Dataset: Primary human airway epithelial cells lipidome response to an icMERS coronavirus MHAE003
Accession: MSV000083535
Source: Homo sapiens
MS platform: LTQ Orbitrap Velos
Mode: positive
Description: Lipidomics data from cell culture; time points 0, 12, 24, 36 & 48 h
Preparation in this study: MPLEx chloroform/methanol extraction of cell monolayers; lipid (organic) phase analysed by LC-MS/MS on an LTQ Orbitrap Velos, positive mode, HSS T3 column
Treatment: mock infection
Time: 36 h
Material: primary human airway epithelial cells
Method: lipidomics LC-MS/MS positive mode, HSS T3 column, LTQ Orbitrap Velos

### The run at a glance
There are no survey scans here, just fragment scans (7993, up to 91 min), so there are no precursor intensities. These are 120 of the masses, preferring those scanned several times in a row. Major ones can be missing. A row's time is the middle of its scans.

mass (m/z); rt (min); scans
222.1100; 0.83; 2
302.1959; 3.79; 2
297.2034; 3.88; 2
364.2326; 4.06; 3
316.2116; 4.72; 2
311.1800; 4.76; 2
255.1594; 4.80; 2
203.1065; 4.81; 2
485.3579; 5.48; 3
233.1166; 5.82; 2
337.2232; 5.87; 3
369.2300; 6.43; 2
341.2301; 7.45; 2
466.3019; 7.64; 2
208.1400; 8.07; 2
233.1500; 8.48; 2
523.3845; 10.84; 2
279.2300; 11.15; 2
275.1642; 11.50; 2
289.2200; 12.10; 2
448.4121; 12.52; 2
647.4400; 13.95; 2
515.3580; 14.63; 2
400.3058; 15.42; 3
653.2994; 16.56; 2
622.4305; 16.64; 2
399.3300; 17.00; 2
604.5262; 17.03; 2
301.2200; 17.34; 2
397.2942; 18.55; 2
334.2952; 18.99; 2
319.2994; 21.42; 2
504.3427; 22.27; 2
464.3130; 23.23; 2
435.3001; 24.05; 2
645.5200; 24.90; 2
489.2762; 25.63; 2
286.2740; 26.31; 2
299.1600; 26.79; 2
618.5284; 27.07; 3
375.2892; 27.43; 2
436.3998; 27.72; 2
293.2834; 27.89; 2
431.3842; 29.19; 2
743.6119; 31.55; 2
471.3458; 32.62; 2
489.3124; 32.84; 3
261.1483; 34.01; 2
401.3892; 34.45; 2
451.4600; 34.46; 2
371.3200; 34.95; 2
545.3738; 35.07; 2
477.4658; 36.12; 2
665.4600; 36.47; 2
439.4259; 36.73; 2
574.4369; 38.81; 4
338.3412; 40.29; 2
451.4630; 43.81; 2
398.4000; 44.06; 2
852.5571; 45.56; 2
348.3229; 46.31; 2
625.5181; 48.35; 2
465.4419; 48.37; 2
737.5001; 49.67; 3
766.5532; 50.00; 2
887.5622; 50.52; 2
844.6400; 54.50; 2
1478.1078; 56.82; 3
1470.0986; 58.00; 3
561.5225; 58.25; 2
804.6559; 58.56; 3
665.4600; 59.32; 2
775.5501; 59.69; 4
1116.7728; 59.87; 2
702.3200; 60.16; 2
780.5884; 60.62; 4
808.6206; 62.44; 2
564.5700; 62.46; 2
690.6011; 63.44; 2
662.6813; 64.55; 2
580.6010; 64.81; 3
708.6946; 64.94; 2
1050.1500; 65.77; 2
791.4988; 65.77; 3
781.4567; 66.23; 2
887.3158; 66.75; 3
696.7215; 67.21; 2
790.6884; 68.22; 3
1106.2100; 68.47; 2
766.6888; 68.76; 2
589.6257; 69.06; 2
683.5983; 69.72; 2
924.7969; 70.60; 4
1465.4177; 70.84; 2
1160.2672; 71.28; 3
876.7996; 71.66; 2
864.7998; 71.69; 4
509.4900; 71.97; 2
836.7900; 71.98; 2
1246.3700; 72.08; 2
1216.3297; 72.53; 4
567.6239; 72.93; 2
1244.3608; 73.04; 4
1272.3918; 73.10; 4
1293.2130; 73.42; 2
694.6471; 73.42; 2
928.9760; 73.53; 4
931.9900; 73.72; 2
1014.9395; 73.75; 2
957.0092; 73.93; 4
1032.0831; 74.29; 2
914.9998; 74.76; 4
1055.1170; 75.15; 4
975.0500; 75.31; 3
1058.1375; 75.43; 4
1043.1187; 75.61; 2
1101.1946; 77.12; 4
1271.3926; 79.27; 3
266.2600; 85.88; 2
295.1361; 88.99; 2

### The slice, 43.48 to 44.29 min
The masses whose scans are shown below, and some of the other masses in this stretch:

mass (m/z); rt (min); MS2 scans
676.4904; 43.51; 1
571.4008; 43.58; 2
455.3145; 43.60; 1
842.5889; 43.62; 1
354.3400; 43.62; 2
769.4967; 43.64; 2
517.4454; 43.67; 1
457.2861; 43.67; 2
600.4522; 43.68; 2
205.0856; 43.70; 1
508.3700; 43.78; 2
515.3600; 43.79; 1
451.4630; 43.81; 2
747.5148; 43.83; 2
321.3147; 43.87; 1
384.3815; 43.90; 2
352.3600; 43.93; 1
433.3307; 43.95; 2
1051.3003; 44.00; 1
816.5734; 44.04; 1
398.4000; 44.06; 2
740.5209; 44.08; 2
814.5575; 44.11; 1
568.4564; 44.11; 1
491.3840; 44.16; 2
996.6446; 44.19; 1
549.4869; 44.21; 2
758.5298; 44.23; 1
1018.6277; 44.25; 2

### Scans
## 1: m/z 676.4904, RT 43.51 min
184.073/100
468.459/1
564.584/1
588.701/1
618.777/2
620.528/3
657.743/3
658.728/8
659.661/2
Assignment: phosphatidylcholine; PC 28:1; C36H70NO8P; [M+H]+.

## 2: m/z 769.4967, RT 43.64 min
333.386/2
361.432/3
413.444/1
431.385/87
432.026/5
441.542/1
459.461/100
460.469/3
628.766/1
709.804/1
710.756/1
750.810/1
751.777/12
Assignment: Ion formula probably C40H75NaO10P+. This ion alone may not settle the call.

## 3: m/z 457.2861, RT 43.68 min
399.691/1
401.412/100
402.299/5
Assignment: Ion formula probably C28H42O3P+. This scan alone may not settle the call. Much of the strong signal is not assigned to this ion.

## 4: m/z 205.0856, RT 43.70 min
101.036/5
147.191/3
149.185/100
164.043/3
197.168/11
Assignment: Ion formula probably C12H13O3+. Much of the strong signal is not assigned to this ion.

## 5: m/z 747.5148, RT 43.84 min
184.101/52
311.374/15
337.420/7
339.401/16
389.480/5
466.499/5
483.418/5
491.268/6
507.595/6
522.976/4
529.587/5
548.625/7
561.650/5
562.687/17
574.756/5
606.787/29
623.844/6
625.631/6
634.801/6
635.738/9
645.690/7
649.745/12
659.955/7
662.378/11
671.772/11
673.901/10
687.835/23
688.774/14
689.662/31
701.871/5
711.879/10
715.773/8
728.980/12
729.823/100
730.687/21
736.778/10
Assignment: Ion formula probably C40H76O10P+. This ion alone may not settle the call.

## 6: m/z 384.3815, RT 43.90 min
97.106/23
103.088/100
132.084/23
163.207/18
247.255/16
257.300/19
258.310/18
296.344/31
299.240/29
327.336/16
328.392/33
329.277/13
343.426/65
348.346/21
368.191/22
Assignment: Ion formula probably C24H50NO2+. This scan alone may not settle the call. Much of the strong signal is not assigned to this ion.

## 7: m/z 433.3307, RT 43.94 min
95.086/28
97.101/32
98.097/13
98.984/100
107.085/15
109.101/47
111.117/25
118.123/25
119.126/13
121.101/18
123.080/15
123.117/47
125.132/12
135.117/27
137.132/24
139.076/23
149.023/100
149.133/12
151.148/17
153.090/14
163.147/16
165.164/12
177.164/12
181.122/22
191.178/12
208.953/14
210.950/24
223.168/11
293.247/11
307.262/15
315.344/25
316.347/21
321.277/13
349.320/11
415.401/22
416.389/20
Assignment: Ion formula probably C27H45O4+.

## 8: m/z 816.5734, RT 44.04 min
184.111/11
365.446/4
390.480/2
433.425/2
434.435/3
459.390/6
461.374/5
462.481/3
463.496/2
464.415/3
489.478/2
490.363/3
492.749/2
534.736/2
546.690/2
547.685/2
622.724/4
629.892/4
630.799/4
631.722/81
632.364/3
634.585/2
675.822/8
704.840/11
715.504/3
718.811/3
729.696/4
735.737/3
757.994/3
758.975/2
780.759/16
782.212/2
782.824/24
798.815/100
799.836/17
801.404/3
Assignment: Ion formula probably C44H83NO10P+. This scan alone may not settle the call. Much of the strong signal is not assigned to this ion.

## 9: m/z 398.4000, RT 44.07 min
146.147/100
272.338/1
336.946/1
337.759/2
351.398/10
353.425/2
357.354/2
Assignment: Ion formula probably C25H52NO2+. This scan alone may not settle the call. Much of the strong signal is not assigned to this ion.

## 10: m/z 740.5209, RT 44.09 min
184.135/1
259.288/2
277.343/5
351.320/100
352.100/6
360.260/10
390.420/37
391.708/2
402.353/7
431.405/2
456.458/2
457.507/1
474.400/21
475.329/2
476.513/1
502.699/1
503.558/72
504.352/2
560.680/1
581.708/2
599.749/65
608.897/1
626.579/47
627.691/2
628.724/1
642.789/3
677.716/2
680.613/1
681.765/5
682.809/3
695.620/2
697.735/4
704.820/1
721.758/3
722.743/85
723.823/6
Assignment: A weak lead: PA 38:5, C41H71O8P, [M+NH4]+.

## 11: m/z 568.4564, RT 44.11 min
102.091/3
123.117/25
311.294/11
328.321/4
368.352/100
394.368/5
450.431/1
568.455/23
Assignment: Peaks explained: 394.368 C25H48NO2+, 368.352 C23H46NO2+, 311.294 C20H39O2+, 123.117 C9H15+. C33H62NO6+; most likely C33H61NO6 as [M+H]+. No structure assigned.
Candidates for C33H61NO6 [M+H]+, with the chance of each:
21% CCCCCCCCCCCCCCCCCC(=O)OCCN1C(C)(C)CC(OC(=O)CCC(=O)O)CC1(C)C (in silico)
79% none of these

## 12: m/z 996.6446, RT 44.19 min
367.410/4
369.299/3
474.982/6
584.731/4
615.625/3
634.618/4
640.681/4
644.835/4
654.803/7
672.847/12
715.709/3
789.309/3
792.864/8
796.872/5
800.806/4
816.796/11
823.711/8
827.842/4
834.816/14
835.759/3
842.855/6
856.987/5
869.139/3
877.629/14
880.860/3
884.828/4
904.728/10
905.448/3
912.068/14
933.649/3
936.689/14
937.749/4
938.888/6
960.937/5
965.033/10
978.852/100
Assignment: Ion formula probably C50H94NO18+. This ion alone may not settle the call. Much of the strong signal is not assigned to this ion.

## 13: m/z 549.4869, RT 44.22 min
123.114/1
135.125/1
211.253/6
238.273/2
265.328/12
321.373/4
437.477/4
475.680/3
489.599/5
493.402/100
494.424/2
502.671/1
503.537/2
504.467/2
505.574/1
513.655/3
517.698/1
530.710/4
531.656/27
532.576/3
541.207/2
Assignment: Ion formula probably C35H65O4+. This scan alone may not settle the call. Much of the strong signal is not assigned to this ion.

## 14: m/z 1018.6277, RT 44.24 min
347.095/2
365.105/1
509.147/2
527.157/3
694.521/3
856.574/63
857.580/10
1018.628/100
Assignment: C50H93NNaO18+; most likely C50H93NO18 as [M+Na]+. No structure assigned.
Candidates for C50H93NO18 [M+Na]+, with the chance of each:
25% CCCCCCCCCCCCCC=CC(O)C(COC1OC(CO)C(OC2OC(CO)C(OC3OC(CO)C(O)C(O)C3O)C(O)C2O)C(O)C1O)NC(=O)CCCCCCCCCCCCC
9% iGb3Cer d18:1/14:0, CCCCCCCCCCCCCC=CC(O)C(COC1OC(CO)C(OC2OC(CO)C(O)C(OC3OC(CO)C(O)C(O)C3O)C2O)C(O)C1O)NC(=O)CCCCCCCCCCCCC
4% CCCCCCCCCCCCC=CC(O)C(COC1OC(CO)C(OC2OC(CO)C(OC3OC(CO)C(O)C(O)C3O)C(O)C2O)C(O)C1O)NC(=O)CCCCCCCCCCCCCC
4% CCCCCCCCCCCC=CC(O)C(COC1OC(CO)C(OC2OC(CO)C(OC3OC(CO)C(O)C(O)C3O)C(O)C2O)C(O)C1O)NC(=O)CCCCCCCCCCCCCCC
3% CCCCCCCCCCCCCCCC=CC(O)C(COC1OC(CO)C(OC2OC(CO)C(OC3OC(CO)C(O)C(O)C3O)C(O)C2O)C(O)C1O)NC(=O)CCCCCCCCCCC
55% none of these

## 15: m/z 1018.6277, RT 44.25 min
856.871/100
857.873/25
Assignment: Ion formula probably C50H93NNaO18+. This scan alone may not settle the call.

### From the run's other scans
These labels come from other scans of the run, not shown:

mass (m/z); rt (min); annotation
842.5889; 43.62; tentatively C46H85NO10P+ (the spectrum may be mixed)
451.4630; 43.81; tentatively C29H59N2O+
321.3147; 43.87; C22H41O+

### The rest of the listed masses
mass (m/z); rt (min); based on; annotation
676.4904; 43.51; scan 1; PC 28:1, C36H70NO8P [M+H]+
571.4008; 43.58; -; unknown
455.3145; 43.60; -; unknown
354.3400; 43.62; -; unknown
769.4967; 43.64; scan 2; tentatively C40H75NaO10P+
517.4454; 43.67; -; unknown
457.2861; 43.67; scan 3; tentatively C28H42O3P+ (the spectrum may be mixed)
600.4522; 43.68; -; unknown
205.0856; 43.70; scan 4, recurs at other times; tentatively C12H13O3+ (the spectrum may be mixed) (perhaps background, or a peak's tail)
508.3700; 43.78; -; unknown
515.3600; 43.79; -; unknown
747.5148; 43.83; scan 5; tentatively C40H76O10P+
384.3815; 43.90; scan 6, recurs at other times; tentatively C24H50NO2+ (the spectrum may be mixed) (perhaps background, or a peak's tail)
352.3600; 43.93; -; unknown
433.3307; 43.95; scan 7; tentatively C27H45O4+
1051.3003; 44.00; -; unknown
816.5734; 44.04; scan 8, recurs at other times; tentatively C44H83NO10P+ (the spectrum may be mixed) (perhaps background, or a peak's tail)
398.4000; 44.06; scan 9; tentatively C25H52NO2+ (the spectrum may be mixed)
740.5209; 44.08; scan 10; tentatively PA 38:5, C41H71O8P [M+NH4]+
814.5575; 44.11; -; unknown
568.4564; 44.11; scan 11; probably C33H61NO6 [M+H]+
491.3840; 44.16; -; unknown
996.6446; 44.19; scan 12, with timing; probably [M+H]+ of the molecule that gives 1018.6277 (C50H93NO18)
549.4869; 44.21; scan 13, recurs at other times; tentatively C35H65O4+ (the spectrum may be mixed) (perhaps background, or a peak's tail)
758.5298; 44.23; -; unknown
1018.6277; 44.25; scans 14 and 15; probably C50H93NO18 [M+Na]+

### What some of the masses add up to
- At 44.25 min, 2 masses probably come from one molecule, C50H93NO18: 1018.6277 [M+Na]+ and 996.6446 [M+H]+.